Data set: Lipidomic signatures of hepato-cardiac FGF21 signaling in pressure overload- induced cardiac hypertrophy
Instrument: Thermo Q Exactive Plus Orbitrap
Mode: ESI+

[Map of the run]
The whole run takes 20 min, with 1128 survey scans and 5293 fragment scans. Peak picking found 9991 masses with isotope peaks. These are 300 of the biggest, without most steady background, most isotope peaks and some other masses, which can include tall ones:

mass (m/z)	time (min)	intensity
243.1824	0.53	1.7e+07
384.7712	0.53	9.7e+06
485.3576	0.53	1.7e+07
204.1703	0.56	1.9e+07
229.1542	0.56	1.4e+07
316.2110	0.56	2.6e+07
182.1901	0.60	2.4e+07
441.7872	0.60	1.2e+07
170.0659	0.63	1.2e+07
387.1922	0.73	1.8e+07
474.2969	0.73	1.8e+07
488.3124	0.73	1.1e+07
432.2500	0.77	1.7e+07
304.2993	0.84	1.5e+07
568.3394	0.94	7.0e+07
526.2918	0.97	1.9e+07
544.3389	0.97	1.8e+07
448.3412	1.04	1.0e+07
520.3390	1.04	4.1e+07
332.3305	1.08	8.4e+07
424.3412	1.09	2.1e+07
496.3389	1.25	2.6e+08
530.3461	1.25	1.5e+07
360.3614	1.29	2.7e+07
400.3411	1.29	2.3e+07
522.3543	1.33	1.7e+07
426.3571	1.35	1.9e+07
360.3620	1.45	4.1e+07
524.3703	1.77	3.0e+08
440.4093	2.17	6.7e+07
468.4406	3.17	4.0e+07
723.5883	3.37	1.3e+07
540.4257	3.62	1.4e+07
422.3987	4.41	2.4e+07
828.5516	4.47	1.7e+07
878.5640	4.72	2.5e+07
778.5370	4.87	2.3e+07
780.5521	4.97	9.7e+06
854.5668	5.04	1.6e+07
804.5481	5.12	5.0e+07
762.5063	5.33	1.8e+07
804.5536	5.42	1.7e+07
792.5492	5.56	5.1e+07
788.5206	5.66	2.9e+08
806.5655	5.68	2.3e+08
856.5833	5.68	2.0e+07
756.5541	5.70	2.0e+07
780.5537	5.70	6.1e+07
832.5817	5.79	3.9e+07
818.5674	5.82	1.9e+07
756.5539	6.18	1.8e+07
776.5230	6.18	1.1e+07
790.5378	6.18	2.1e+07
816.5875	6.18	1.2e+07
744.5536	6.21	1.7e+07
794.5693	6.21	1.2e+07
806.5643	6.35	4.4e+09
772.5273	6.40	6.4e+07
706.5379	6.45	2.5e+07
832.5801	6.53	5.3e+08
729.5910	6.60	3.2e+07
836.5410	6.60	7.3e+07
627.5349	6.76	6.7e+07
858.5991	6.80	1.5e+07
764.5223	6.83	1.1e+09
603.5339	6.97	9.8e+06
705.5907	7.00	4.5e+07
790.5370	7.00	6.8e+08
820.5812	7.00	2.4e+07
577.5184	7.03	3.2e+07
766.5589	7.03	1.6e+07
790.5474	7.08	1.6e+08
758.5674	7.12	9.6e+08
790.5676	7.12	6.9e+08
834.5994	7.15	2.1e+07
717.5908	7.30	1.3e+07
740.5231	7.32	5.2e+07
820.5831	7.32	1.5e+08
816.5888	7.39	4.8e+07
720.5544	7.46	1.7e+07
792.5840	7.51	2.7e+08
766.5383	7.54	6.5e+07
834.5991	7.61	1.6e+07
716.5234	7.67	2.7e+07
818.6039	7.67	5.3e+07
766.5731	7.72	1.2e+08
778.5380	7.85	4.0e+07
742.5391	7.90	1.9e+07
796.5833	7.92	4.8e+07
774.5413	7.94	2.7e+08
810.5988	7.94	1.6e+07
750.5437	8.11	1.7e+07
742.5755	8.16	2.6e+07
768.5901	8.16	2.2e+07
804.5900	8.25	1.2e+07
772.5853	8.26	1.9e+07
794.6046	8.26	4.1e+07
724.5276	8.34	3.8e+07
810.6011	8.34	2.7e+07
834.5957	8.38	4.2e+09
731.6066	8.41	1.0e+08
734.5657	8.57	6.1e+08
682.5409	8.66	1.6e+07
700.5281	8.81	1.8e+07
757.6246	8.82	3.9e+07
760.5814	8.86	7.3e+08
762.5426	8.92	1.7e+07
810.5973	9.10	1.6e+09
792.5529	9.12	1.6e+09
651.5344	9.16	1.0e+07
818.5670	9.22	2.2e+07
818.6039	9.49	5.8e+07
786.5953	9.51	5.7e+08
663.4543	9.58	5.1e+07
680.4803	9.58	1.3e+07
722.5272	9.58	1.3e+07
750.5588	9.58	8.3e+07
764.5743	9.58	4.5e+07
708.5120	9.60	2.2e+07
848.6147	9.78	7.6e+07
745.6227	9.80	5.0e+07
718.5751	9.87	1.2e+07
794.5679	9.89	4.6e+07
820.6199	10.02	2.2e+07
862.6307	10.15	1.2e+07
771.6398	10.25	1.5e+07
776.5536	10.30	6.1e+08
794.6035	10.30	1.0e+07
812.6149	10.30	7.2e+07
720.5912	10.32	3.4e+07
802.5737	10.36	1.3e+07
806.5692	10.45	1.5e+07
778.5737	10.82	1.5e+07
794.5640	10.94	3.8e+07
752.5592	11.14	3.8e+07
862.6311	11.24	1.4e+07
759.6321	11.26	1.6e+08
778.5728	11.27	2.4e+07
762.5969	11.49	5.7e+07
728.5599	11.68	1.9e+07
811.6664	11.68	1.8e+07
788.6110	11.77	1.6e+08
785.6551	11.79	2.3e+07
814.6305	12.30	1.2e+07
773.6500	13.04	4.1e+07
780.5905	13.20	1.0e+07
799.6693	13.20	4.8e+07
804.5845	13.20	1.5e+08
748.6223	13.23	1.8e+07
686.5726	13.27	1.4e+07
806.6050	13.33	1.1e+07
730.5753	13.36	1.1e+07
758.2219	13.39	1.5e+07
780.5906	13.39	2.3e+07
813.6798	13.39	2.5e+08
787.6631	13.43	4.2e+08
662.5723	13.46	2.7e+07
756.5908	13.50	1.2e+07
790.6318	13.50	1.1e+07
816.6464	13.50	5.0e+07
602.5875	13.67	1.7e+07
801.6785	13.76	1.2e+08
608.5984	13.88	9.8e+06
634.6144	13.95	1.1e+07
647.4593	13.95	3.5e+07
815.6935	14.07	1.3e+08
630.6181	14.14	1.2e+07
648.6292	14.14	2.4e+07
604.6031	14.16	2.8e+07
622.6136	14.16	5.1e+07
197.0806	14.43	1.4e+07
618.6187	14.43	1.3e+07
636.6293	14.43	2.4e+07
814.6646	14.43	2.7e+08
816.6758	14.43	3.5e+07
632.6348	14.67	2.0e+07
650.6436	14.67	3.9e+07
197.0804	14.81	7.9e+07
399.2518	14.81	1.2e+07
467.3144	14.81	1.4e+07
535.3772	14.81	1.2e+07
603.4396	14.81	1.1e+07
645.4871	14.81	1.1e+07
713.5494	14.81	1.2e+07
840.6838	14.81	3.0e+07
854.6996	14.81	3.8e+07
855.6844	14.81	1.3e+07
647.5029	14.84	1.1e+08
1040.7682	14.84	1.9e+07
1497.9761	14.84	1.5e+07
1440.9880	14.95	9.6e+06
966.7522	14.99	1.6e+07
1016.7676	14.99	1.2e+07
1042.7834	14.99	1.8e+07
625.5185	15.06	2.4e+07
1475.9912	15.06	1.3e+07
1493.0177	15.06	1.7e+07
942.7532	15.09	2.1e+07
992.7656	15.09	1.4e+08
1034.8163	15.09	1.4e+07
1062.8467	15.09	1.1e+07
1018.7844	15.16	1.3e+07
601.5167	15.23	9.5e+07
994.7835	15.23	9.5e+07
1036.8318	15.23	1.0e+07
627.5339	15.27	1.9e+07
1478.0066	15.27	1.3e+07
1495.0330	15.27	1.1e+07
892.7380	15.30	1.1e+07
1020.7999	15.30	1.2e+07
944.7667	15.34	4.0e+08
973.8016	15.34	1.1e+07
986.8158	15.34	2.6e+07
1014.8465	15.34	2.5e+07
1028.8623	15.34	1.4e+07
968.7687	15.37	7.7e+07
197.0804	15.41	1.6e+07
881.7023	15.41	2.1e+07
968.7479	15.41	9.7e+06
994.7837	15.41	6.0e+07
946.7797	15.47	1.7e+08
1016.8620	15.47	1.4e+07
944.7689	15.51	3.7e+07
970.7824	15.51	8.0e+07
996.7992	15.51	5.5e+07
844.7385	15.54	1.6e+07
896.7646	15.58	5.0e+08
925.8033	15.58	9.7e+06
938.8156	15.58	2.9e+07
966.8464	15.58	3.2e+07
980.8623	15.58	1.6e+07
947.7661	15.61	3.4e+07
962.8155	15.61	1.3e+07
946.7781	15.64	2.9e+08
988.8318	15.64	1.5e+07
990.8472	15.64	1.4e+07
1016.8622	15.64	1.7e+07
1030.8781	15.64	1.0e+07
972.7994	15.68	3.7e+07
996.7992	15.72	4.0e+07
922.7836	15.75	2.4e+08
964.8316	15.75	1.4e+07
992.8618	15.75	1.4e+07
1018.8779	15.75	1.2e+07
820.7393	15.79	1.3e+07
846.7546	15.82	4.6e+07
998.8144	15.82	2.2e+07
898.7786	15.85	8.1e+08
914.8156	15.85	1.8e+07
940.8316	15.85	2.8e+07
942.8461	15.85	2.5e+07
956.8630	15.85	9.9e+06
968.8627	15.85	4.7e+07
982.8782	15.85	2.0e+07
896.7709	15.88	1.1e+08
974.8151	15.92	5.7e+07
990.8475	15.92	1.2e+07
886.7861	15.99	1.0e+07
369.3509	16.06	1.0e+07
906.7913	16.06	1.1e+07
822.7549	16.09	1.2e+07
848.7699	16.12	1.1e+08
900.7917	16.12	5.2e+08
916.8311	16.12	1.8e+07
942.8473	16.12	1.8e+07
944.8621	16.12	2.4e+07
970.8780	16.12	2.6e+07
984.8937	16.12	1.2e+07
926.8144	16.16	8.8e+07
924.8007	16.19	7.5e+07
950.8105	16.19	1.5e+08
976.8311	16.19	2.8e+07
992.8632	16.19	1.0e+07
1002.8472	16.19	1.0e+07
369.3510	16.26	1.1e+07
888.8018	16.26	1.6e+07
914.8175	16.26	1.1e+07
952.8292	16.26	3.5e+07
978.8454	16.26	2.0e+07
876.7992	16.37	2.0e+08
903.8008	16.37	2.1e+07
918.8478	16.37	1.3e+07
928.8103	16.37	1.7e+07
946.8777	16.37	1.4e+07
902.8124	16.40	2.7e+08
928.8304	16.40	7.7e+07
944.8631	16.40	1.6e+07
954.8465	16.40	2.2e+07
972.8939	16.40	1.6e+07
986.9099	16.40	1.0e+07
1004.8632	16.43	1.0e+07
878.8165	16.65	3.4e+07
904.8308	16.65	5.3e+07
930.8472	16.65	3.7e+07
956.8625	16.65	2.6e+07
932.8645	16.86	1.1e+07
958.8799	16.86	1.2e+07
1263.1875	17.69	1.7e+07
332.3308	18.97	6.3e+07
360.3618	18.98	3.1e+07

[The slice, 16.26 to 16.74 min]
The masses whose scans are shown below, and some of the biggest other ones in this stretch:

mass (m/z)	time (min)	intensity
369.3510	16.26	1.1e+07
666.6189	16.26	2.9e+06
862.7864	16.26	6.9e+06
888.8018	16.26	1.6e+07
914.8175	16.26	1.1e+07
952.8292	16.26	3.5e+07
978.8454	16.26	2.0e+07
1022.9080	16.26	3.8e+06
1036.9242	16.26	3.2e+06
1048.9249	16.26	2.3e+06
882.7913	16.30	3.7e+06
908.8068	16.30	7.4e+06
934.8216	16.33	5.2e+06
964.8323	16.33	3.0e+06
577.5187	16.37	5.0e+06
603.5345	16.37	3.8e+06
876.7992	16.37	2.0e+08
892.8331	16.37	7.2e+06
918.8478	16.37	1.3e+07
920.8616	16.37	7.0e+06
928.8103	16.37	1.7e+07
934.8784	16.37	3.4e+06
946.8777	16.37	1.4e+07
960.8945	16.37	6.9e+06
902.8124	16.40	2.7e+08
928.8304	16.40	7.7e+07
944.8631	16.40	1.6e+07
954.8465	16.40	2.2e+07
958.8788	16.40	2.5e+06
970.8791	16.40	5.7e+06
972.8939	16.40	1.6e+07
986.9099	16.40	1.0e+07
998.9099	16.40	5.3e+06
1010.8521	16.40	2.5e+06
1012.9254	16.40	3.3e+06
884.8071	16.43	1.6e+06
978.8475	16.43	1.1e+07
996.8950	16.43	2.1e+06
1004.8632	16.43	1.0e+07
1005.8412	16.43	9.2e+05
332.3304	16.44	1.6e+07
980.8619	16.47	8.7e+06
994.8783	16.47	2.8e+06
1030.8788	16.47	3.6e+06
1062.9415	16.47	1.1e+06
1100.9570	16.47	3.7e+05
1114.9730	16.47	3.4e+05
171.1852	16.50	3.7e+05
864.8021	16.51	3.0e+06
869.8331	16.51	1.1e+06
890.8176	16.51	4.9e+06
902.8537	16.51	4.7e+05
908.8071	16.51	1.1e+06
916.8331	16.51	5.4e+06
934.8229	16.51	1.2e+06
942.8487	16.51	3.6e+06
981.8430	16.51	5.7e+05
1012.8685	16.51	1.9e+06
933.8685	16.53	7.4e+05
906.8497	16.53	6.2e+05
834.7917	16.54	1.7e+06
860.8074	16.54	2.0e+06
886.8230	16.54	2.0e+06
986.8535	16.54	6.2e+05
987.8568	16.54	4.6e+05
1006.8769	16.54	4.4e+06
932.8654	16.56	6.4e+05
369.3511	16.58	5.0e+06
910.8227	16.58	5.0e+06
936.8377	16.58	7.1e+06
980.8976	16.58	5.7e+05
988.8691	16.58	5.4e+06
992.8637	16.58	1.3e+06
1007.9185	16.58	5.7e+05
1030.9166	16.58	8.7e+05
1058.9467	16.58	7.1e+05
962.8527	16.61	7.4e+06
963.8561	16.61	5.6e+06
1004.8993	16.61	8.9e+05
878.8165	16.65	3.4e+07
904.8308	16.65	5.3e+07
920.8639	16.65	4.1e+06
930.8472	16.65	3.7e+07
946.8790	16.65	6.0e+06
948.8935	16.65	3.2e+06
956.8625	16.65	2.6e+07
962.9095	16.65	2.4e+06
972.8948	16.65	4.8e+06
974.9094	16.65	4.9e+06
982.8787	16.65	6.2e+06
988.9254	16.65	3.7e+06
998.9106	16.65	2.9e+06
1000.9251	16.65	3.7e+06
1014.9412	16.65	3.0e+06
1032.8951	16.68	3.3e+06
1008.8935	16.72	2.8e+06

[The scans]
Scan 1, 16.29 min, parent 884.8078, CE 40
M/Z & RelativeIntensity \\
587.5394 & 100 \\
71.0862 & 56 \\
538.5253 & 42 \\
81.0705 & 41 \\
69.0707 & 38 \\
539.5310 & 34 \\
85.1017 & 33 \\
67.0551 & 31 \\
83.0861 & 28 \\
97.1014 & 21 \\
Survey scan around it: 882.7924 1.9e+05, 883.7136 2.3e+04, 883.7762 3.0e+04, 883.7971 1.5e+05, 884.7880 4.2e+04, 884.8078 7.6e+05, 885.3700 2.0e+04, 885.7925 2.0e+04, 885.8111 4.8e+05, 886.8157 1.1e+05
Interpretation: Ion formula C57H106NO5+; adduct and structure open. This scan alone may not settle the call.
Assigned peaks:
- m/z 67.0551 C5H7+
- m/z 69.0707 C5H9+
- m/z 71.0862 C5H11+
- m/z 81.0705 C6H9+
- m/z 83.0861 C6H11+
- m/z 85.1017 C6H13+
- m/z 97.1014 C7H13+
- m/z 587.5394 C39H71O3+

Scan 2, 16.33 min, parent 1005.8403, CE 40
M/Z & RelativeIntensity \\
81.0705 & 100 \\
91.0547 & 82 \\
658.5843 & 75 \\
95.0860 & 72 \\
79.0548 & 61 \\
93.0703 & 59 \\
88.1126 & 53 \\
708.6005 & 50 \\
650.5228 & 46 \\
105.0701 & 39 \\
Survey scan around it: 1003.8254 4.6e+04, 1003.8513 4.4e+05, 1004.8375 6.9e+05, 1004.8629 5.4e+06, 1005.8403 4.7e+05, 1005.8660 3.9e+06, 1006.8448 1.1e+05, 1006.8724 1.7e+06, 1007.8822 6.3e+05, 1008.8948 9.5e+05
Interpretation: Low-mass fragments fit 105.0701 C8H9+, 95.0860 C7H11+, 93.0703 C7H9+, 91.0547 C7H7+, 88.1126 C5H14N+, 81.0705 C6H9+, 79.0548 C6H7+. Often a marker: 91.0547 (benzyl or tropylium); isomers are possible. Formula: undetermined. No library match. The spectrum may be mixed.

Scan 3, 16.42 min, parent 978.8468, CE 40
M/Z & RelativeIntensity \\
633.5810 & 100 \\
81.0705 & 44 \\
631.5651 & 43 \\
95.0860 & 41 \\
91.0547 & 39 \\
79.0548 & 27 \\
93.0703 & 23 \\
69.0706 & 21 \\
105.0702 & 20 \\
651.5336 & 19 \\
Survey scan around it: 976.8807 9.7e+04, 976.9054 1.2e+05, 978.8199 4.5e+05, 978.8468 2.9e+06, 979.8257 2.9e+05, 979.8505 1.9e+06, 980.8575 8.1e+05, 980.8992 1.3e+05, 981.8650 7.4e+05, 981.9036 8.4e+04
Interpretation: Lipid: TG 60:7 (C63H108O6, [M+NH4]+). Sum composition; the individual chains are not resolved.
Assigned peaks:
- m/z 69.0706 C5H9+
- m/z 79.0548 C6H7+
- m/z 81.0705 C6H9+
- m/z 91.0547 C7H7+
- m/z 93.0703 C7H9+
- m/z 95.0860 C7H11+
- m/z 105.0702 C8H9+
- m/z 631.5651 C41H75O4+
- m/z 633.5810 C41H77O4+
- m/z 651.5336 C43H71O4+

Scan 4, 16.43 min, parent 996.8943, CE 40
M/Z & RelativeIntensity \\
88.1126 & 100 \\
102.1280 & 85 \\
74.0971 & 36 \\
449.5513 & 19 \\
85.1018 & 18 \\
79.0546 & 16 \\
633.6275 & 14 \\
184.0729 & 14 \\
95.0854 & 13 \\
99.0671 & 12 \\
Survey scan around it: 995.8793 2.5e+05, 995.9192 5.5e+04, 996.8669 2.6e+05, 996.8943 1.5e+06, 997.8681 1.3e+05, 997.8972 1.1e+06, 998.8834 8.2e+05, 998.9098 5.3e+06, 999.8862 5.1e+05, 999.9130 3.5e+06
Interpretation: Ion formula C64H118NO6+; adduct and structure open.
Assigned peaks:
- m/z 79.0546 C6H7+
- m/z 85.1018 C6H13+
- m/z 95.0854 C7H11+

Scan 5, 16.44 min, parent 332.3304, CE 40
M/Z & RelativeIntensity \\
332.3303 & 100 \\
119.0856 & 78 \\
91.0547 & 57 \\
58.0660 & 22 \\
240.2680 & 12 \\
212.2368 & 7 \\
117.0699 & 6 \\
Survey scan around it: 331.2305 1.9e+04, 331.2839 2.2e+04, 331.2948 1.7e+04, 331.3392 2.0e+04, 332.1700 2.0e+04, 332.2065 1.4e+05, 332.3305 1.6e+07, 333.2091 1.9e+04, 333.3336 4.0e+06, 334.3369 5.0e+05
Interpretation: Best ion formula, uncertain: C23H42N+.
Assigned peaks:
- m/z 58.0660 C3H8N+
- m/z 91.0547 C7H7+
- m/z 117.0699 C9H9+
- m/z 119.0856 C9H11+
- m/z 212.2368 C14H30N+ (loss of C9H12)
- m/z 240.2680 C16H34N+ (loss of C7H8)
- m/z 332.3303 C23H42N+ precursor

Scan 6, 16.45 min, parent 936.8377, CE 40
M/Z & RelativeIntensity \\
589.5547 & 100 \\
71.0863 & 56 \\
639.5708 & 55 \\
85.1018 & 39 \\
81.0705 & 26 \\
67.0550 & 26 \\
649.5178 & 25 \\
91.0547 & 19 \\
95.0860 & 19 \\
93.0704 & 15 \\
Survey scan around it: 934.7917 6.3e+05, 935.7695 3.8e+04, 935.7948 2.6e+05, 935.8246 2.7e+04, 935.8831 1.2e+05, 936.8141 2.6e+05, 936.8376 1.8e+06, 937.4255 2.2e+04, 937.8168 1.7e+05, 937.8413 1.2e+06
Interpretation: Ion formula C61H110NO5+; adduct and structure open. Another ion of the same compound would help confirm this.
Assigned peaks:
- m/z 67.0550 C5H7+
- m/z 71.0863 C5H11+
- m/z 81.0705 C6H9+
- m/z 85.1018 C6H13+
- m/z 91.0547 C7H7+
- m/z 93.0704 C7H9+
- m/z 95.0860 C7H11+
- m/z 589.5547 C39H73O3+
- m/z 639.5708 C43H75O3+

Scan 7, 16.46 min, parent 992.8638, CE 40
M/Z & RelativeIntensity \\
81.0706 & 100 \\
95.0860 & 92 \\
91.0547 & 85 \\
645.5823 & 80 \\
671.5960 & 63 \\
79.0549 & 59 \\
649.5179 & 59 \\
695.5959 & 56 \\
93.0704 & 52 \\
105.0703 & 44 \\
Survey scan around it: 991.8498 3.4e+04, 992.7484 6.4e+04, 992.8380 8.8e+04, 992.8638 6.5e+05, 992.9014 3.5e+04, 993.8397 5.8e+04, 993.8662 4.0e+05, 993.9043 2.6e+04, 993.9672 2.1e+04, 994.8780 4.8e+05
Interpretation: Ion formula C64H114NO6+; adduct and structure open.
Assigned peaks:
- m/z 79.0549 C6H7+
- m/z 81.0706 C6H9+
- m/z 91.0547 C7H7+
- m/z 93.0704 C7H9+
- m/z 95.0860 C7H11+
- m/z 105.0703 C8H9+
- m/z 645.5823 C42H77O4+
- m/z 649.5179 C43H69O4+
- m/z 671.5960 C44H79O4+
- m/z 695.5959 C46H79O4+

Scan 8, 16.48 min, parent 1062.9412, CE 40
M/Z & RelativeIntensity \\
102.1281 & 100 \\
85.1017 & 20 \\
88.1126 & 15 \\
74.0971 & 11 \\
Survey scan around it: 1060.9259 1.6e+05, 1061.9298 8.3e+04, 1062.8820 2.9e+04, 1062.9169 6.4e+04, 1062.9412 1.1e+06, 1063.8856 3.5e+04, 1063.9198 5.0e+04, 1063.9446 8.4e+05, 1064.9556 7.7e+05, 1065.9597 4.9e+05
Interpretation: Best ion formula, uncertain: C69H124NO6+.
Assigned peaks:
- m/z 85.1017 C6H13+

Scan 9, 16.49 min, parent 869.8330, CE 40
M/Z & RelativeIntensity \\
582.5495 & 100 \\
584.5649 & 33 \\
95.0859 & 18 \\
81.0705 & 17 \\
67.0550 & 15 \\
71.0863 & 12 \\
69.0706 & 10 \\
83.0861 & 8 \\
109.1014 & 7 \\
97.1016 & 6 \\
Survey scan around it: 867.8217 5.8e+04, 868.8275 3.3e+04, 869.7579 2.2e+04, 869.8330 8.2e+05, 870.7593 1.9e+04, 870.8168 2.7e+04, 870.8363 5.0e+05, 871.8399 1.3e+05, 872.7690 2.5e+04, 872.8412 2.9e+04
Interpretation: Low-mass fragments fit 109.1014 C8H13+, 97.1016 C7H13+, 95.0859 C7H11+, 83.0861 C6H11+, 81.0705 C6H9+, 71.0863 C5H11+, 69.0706 C5H9+, 67.0550 C5H7+. Formula: undetermined. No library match.

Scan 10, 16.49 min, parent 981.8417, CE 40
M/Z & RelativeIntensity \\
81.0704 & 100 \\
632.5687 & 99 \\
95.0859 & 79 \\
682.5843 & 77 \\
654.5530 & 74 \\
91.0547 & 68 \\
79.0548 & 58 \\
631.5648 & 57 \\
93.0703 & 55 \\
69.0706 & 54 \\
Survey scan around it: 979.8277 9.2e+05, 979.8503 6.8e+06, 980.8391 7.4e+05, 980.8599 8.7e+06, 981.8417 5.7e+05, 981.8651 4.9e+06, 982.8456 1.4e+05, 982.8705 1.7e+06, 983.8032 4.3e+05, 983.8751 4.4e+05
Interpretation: Low-mass fragments fit 95.0859 C7H11+, 93.0703 C7H9+, 91.0547 C7H7+, 81.0704 C6H9+, 79.0548 C6H7+, 69.0706 C5H9+. Often a marker: 91.0547 (benzyl or tropylium); isomers are possible. Formula: undetermined. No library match. The spectrum may be mixed.

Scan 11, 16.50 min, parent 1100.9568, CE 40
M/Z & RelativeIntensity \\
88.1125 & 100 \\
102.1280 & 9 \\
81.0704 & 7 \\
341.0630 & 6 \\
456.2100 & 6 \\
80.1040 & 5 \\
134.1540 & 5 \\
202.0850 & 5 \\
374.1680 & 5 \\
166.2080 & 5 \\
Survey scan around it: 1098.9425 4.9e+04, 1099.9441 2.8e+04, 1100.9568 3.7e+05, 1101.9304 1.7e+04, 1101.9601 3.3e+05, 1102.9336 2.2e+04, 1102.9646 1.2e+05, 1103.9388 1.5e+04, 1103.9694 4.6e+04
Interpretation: Low-mass fragments fit 102.1280 C6H16N+, 88.1125 C5H14N+, 81.0704 C6H9+. Formula: undetermined. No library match.

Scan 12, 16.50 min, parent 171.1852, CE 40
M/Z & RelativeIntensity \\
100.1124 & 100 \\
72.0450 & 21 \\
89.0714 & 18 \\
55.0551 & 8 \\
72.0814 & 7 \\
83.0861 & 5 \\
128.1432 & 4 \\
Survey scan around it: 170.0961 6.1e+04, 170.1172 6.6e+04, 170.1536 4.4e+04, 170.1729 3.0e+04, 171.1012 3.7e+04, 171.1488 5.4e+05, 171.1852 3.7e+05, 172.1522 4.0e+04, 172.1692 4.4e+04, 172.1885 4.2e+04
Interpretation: Ion C10H23N2+, likely [M+H]+ of C10H22N2; structure open. The spectrum may be mixed.
Assigned peaks:
- m/z 55.0551 C4H7+ (loss of C6H16N2)
- m/z 72.0814 C4H10N+ (loss of C6H13N)
- m/z 83.0861 C6H11+ (loss of C4H12N2)
- m/z 100.1124 C6H14N+ (loss of C4H9N)
- m/z 128.1432 C8H18N+ (loss of C2H5N)

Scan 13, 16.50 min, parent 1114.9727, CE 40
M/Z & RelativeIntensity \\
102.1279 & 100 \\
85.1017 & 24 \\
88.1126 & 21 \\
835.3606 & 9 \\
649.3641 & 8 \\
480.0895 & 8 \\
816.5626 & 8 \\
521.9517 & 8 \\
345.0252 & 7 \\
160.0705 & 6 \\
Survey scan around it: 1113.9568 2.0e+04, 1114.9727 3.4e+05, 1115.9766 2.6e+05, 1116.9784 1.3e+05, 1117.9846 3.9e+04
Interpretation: Low-mass fragments fit 102.1279 C6H16N+, 88.1126 C5H14N+, 85.1017 C6H13+. Formula: undetermined. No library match.

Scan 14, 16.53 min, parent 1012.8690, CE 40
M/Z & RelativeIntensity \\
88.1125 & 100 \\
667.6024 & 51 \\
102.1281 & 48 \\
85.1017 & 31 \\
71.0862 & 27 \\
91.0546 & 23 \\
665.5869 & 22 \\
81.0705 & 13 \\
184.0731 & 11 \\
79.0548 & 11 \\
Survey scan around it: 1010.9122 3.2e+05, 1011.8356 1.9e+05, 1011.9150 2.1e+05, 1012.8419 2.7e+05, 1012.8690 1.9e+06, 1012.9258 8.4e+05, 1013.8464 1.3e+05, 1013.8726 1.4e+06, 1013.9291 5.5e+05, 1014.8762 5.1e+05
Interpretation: Best ion formula, uncertain: C67H114NO5+. Another ion of the same compound would help confirm this.
Assigned peaks:
- m/z 71.0862 C5H11+
- m/z 79.0548 C6H7+
- m/z 81.0705 C6H9+
- m/z 85.1017 C6H13+
- m/z 88.1125 C5H14N+
- m/z 91.0546 C7H7+
- m/z 102.1281 C6H16N+
- m/z 665.5869 C45H77O3+
- m/z 667.6024 C45H79O3+

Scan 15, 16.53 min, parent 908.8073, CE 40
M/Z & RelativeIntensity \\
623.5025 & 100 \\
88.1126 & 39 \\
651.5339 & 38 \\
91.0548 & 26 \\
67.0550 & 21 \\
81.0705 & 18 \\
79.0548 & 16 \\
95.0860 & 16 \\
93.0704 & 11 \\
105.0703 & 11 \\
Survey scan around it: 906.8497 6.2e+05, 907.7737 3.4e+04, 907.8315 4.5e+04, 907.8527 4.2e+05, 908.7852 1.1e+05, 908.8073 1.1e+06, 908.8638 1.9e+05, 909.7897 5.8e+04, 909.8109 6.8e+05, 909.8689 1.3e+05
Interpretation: Best ion formula, uncertain: C59H106NO5+. Another ion of the same compound would help confirm this.
Assigned peaks:
- m/z 67.0550 C5H7+
- m/z 79.0548 C6H7+
- m/z 81.0705 C6H9+
- m/z 88.1126 C5H14N+
- m/z 91.0548 C7H7+
- m/z 93.0704 C7H9+
- m/z 95.0860 C7H11+
- m/z 105.0703 C8H9+
- m/z 623.5025 C41H67O4+
- m/z 651.5339 C43H71O4+

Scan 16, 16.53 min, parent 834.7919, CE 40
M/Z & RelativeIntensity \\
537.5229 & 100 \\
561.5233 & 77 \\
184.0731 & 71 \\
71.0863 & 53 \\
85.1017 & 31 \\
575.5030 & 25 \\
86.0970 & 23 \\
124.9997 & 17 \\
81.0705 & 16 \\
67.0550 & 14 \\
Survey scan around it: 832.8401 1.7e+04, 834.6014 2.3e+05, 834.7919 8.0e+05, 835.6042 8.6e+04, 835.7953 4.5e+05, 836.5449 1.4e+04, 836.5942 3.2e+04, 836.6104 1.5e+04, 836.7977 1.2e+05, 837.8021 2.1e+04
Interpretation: Low-mass fragments fit 86.0970 C5H12N+, 85.1017 C6H13+, 81.0705 C6H9+, 71.0863 C5H11+, 67.0550 C5H7+. Formula: undetermined. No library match.

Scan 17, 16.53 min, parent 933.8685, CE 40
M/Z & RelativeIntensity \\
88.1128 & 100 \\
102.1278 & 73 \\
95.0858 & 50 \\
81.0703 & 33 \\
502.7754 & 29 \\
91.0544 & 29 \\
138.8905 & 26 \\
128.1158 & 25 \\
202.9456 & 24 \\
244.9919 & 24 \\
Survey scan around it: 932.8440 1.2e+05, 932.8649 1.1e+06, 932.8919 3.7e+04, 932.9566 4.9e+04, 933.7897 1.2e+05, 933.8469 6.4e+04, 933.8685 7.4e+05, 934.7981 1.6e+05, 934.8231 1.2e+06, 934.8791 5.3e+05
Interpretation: Ion formula C59H114NO6+; adduct and structure open. The selected precursor is its M+1 isotope peak.

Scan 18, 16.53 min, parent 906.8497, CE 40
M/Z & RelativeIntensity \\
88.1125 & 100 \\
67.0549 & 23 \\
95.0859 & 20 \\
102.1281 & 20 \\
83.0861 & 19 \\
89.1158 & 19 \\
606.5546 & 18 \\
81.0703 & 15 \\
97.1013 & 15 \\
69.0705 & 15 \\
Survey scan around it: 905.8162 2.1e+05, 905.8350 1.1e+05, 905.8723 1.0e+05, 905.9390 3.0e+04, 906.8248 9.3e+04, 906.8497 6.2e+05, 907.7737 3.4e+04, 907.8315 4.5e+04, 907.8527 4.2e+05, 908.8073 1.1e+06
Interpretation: Best ion formula, uncertain: C57H112NO6+.
Assigned peaks:
- m/z 67.0549 C5H7+
- m/z 69.0705 C5H9+
- m/z 81.0703 C6H9+
- m/z 83.0861 C6H11+
- m/z 95.0859 C7H11+
- m/z 97.1013 C7H13+

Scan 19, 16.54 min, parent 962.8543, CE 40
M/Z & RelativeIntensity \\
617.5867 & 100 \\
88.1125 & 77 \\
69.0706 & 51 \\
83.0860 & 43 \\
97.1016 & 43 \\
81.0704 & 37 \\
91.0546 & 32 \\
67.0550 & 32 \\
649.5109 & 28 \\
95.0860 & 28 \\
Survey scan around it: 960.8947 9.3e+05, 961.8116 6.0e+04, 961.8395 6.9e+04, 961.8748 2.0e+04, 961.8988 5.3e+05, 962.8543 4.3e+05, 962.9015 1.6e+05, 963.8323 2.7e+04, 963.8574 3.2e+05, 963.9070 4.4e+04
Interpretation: Best ion formula, uncertain: C63H112NO5+.
Assigned peaks:
- m/z 67.0550 C5H7+
- m/z 69.0706 C5H9+
- m/z 81.0704 C6H9+
- m/z 83.0860 C6H11+
- m/z 91.0546 C7H7+
- m/z 95.0860 C7H11+
- m/z 97.1016 C7H13+
- m/z 617.5867 C41H77O3+
- m/z 649.5109 C42H67NO4+•

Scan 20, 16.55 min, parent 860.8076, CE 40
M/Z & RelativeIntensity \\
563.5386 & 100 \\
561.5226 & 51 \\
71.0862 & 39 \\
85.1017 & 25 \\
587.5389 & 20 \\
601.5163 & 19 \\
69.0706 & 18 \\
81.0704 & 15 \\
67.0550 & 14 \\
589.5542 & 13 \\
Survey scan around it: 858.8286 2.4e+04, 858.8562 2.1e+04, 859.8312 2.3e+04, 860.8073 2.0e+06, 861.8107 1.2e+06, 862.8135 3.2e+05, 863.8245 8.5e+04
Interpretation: Ion C55H106NO5+, likely [M+NH4]+ of C55H102O5; structure open. Class: Glycerolipids.
Assigned peaks:
- m/z 67.0550 C5H7+
- m/z 69.0706 C5H9+
- m/z 71.0862 C5H11+
- m/z 81.0704 C6H9+
- m/z 85.1017 C6H13+
- m/z 561.5226 C37H69O3+
- m/z 563.5386 C37H71O3+
- m/z 587.5389 C39H71O3+
- m/z 589.5542 C39H73O3+

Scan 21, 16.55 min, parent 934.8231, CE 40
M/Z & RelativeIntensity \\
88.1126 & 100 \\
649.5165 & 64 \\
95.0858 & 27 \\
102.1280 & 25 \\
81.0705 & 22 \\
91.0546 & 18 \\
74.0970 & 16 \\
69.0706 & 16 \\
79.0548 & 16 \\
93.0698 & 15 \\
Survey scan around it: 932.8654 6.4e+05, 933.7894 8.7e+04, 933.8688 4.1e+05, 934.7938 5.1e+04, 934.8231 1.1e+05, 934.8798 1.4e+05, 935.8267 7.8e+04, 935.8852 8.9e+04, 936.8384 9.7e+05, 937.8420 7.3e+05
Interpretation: Best ion formula, uncertain: C61H108NO5+. The spectrum may be mixed.
Assigned peaks:
- m/z 69.0706 C5H9+
- m/z 79.0548 C6H7+
- m/z 81.0705 C6H9+
- m/z 91.0546 C7H7+
- m/z 93.0698 C7H9+
- m/z 95.0858 C7H11+

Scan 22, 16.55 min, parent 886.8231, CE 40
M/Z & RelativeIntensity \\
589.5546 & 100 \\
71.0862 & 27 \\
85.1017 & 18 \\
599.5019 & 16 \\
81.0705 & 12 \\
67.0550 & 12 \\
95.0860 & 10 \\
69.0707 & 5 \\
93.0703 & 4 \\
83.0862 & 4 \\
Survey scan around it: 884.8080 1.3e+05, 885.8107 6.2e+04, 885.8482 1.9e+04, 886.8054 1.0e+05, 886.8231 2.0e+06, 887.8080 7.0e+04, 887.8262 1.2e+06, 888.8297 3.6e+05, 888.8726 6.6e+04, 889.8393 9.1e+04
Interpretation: Best ion formula, uncertain: C57H108NO5+.
Assigned peaks:
- m/z 67.0550 C5H7+
- m/z 69.0707 C5H9+
- m/z 71.0862 C5H11+
- m/z 81.0705 C6H9+
- m/z 83.0862 C6H11+
- m/z 85.1017 C6H13+
- m/z 93.0703 C7H9+
- m/z 95.0860 C7H11+
- m/z 589.5546 C39H73O3+

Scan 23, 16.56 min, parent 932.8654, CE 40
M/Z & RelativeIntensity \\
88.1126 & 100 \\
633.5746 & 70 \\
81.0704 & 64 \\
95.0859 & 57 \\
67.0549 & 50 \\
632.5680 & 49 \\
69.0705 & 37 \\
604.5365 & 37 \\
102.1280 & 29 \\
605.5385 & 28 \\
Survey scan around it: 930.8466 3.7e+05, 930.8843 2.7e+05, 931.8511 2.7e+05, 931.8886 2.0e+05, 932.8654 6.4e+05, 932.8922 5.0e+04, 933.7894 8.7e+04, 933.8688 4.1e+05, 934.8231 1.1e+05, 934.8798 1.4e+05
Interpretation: Best ion formula, uncertain: C59H114NO6+.
Assigned peaks:
- m/z 67.0549 C5H7+
- m/z 69.0705 C5H9+
- m/z 81.0704 C6H9+
- m/z 95.0859 C7H11+
- m/z 605.5385 C38H71NO4+•
- m/z 633.5746 C40H75NO4+•

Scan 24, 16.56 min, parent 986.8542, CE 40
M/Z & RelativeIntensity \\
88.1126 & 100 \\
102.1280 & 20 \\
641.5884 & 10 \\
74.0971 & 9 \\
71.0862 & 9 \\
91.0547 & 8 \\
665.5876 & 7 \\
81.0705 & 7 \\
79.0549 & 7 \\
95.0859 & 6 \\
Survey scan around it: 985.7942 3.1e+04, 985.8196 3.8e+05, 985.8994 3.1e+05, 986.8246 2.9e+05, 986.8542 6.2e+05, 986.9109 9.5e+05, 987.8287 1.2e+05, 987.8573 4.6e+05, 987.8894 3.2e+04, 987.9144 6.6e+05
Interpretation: Ion formula C65H112NO5+; adduct and structure open. Another ion of the same compound would help confirm this.
Assigned peaks:
- m/z 71.0862 C5H11+
- m/z 74.0971 C4H12N+
- m/z 79.0549 C6H7+
- m/z 81.0705 C6H9+
- m/z 88.1126 C5H14N+
- m/z 91.0547 C7H7+
- m/z 95.0859 C7H11+
- m/z 102.1280 C6H16N+
- m/z 641.5884 C43H77O3+
- m/z 665.5876 C45H77O3+

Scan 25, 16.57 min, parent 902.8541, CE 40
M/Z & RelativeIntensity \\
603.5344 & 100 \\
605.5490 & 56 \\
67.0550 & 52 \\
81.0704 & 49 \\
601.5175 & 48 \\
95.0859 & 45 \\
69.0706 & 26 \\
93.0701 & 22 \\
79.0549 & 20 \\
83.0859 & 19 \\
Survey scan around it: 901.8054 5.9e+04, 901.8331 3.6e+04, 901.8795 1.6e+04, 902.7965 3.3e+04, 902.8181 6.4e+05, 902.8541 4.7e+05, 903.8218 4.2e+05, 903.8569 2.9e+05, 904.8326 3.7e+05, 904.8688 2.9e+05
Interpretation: Best ion formula, uncertain: C58H112NO5+. The spectrum may be mixed.
Assigned peaks:
- m/z 67.0550 C5H7+
- m/z 69.0706 C5H9+
- m/z 79.0549 C6H7+
- m/z 81.0704 C6H9+
- m/z 83.0859 C6H11+
- m/z 93.0701 C7H9+
- m/z 95.0859 C7H11+
- m/z 603.5344 C39H71O4+
- m/z 605.5490 C39H73O4+

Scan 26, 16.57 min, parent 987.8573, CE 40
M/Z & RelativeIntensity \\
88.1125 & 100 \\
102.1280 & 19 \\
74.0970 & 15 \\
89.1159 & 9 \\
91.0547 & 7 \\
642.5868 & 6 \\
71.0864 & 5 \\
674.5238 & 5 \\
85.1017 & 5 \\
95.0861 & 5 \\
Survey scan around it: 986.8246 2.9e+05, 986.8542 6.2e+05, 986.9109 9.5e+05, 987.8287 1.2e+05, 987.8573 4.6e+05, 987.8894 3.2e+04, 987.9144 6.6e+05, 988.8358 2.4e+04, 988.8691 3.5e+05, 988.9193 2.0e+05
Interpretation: Low-mass fragments fit 102.1280 C6H16N+, 91.0547 C7H7+, 88.1125 C5H14N+, 85.1017 C6H13+, 74.0970 C4H12N+, 71.0864 C5H11+. Formula: undetermined. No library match. The spectrum may be mixed.

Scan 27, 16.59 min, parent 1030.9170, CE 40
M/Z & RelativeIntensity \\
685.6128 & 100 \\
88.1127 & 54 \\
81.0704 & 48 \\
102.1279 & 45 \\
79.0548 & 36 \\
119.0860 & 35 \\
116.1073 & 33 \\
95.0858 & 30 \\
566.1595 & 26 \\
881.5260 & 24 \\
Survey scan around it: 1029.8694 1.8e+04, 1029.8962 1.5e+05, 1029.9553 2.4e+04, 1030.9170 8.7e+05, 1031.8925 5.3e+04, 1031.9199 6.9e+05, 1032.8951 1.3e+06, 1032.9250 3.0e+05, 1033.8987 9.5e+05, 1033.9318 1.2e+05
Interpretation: Best ion formula, uncertain: C68H120NO5+. Another ion of the same compound would help confirm this.
Assigned peaks:
- m/z 79.0548 C6H7+
- m/z 81.0704 C6H9+
- m/z 88.1127 C5H14N+
- m/z 95.0858 C7H11+
- m/z 102.1279 C6H16N+
- m/z 116.1073 C6H14NO+
- m/z 119.0860 C9H11+
- m/z 685.6128 C45H81O4+

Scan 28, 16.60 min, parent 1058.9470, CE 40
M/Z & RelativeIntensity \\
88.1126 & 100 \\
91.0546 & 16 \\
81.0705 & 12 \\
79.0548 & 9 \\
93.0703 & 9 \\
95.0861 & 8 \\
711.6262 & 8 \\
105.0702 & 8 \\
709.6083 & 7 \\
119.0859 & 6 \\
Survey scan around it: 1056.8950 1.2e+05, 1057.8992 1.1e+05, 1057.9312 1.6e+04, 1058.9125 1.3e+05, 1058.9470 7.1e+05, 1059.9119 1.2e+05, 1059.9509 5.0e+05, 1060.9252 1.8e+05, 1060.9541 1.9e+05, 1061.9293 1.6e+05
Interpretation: Low-mass fragments fit 119.0859 C9H11+, 105.0702 C8H9+, 95.0861 C7H11+, 93.0703 C7H9+, 91.0546 C7H7+, 88.1126 C5H14N+, 81.0705 C6H9+, 79.0548 C6H7+. Often a marker: 91.0546 (benzyl or tropylium); isomers are possible. Formula: undetermined. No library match.

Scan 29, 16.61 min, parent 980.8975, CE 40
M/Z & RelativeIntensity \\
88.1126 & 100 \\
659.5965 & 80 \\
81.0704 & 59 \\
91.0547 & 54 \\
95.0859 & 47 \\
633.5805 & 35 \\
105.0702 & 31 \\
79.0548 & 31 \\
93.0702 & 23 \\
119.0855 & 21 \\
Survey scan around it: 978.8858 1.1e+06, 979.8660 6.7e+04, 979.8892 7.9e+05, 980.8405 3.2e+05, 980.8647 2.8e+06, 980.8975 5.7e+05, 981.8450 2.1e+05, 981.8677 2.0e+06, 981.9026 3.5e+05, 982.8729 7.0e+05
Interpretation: Best ion formula, uncertain: C64H118NO5+. Another ion of the same compound would help confirm this. The spectrum may be mixed.
Assigned peaks:
- m/z 79.0548 C6H7+
- m/z 81.0704 C6H9+
- m/z 88.1126 C5H14N+
- m/z 91.0547 C7H7+
- m/z 93.0702 C7H9+
- m/z 95.0859 C7H11+
- m/z 105.0702 C8H9+
- m/z 119.0855 C9H11+
- m/z 633.5805 C41H77O4+
- m/z 659.5965 C43H79O4+

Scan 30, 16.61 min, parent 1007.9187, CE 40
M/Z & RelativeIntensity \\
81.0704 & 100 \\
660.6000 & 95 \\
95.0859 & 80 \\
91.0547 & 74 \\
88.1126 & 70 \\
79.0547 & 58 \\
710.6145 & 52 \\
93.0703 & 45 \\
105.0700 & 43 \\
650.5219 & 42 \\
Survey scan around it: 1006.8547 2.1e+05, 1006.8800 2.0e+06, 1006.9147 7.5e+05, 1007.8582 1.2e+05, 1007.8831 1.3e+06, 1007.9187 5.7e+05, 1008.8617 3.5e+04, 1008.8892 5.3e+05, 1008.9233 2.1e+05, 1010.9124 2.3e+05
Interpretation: Low-mass fragments fit 105.0700 C8H9+, 95.0859 C7H11+, 93.0703 C7H9+, 91.0547 C7H7+, 88.1126 C5H14N+, 81.0704 C6H9+, 79.0547 C6H7+. Often a marker: 91.0547 (benzyl or tropylium); isomers are possible. Formula: undetermined. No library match. The spectrum may be mixed.

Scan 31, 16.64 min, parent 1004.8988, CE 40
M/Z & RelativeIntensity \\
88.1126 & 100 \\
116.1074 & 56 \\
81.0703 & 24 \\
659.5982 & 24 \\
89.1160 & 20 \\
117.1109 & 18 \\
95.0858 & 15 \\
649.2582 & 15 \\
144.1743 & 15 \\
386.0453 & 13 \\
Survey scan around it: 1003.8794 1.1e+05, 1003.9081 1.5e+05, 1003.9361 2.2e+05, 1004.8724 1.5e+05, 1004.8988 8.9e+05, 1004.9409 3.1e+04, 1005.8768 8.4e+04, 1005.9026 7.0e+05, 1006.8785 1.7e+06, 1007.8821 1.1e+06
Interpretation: Best ion formula, uncertain: C66H118NO5+. Another ion of the same compound would help confirm this.
Assigned peaks:
- m/z 81.0703 C6H9+
- m/z 88.1126 C5H14N+
- m/z 95.0858 C7H11+
- m/z 116.1074 C6H14NO+
- m/z 144.1743 C9H22N+
- m/z 659.5982 C43H79O4+

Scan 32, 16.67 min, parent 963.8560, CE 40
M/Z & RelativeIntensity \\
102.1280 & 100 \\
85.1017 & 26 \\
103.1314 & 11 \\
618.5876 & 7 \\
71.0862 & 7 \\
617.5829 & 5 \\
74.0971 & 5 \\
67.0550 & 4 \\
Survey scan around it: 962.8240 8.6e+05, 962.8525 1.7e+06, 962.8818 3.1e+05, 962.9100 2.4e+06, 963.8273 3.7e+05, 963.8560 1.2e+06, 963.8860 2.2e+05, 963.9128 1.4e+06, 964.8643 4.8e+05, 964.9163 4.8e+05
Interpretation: Low-mass fragments fit 102.1280 C6H16N+, 85.1017 C6H13+, 74.0971 C4H12N+, 71.0862 C5H11+. Formula: undetermined. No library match. The spectrum may be mixed.

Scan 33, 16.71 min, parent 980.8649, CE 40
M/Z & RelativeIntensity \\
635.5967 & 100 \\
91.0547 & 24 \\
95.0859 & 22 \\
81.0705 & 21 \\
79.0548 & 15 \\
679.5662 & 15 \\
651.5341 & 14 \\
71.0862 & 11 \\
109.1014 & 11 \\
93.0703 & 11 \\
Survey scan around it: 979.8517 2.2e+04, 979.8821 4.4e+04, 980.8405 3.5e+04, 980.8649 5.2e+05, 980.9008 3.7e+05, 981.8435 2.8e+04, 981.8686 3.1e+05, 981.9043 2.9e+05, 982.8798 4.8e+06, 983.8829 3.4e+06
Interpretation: Best ion formula, uncertain: C63H114NO6+.
Assigned peaks:
- m/z 71.0862 C5H11+
- m/z 79.0548 C6H7+
- m/z 81.0705 C6H9+
- m/z 91.0547 C7H7+
- m/z 93.0703 C7H9+
- m/z 95.0859 C7H11+
- m/z 109.1014 C8H13+
- m/z 635.5967 C41H79O4+
- m/z 651.5341 C43H71O4+
- m/z 679.5662 C45H75O4+

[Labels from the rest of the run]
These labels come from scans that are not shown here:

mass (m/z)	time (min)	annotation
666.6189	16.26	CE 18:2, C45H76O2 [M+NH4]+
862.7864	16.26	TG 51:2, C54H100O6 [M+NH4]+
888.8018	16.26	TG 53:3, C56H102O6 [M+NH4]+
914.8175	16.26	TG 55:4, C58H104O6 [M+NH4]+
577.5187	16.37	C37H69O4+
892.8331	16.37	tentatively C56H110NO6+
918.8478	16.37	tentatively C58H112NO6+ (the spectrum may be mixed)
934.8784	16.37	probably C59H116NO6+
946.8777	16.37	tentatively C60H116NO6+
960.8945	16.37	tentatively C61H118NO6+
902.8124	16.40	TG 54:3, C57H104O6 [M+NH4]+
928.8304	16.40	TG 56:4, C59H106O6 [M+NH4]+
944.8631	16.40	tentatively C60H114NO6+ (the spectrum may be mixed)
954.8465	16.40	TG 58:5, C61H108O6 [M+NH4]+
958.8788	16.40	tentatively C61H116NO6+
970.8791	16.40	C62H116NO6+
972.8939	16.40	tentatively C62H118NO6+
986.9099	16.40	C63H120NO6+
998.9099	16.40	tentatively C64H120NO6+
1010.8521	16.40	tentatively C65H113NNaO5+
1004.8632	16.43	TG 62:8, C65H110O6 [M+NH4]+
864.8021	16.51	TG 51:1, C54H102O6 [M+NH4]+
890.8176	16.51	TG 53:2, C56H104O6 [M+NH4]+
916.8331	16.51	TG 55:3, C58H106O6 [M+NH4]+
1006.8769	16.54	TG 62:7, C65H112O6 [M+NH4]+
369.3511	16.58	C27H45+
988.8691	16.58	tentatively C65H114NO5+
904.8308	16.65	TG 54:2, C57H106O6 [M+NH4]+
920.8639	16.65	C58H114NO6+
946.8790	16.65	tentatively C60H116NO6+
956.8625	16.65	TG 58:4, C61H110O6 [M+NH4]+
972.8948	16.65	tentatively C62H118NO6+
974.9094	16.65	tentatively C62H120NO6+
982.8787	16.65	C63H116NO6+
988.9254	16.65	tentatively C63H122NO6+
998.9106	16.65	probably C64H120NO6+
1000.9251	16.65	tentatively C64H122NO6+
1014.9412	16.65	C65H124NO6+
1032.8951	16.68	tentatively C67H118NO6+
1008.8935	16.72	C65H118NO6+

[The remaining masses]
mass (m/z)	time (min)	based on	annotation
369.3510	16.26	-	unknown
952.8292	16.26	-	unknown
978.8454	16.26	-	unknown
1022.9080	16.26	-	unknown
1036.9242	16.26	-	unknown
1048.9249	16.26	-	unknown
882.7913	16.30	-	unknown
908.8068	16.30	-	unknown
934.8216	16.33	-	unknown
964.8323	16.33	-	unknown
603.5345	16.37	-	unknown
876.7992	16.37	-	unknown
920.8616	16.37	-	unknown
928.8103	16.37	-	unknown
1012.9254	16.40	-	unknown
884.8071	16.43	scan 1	probably C57H106NO5+
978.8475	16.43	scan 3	TG 60:7, C63H108O6 [M+NH4]+
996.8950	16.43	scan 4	C64H118NO6+
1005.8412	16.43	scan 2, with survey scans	probably an isotope peak of 1004.8383
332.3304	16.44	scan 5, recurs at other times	tentatively C23H42N+ (perhaps background, or a peak's tail)
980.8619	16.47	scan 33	tentatively C63H114NO6+
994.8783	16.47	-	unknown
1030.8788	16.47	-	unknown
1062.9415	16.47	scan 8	tentatively C69H124NO6+
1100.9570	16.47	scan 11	unknown
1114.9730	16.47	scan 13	unknown
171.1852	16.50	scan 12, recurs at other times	probably C10H22N2 [M+H]+ (the spectrum may be mixed) (perhaps background, or a peak's tail)
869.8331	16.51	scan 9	unknown
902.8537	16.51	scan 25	tentatively C58H112NO5+ (the spectrum may be mixed)
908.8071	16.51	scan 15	tentatively C59H106NO5+
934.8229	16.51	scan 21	tentatively C61H108NO5+ (the spectrum may be mixed)
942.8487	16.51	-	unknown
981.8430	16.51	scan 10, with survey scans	probably an isotope peak of 980.8395
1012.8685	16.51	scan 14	tentatively C67H114NO5+
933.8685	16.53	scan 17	perhaps an isotope peak of C59H114NO6+
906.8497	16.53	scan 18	tentatively C57H112NO6+
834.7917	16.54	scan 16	unknown
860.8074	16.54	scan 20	probably C55H102O5 [M+NH4]+
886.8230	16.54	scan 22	tentatively C57H108NO5+
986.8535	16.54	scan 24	probably C65H112NO5+
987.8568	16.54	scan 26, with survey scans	probably an isotope peak of 986.8535
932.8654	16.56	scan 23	tentatively C59H114NO6+
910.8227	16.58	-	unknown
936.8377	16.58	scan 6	probably C61H110NO5+
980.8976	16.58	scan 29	tentatively C64H118NO5+ (the spectrum may be mixed)
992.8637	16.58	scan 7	C64H114NO6+
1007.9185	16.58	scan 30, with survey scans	probably an isotope peak of 1006.9136
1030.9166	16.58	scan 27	tentatively C68H120NO5+
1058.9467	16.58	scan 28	unknown
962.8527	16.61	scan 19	tentatively C63H112NO5+
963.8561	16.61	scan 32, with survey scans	probably an isotope peak of 962.8527
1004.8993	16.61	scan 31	tentatively C66H118NO5+
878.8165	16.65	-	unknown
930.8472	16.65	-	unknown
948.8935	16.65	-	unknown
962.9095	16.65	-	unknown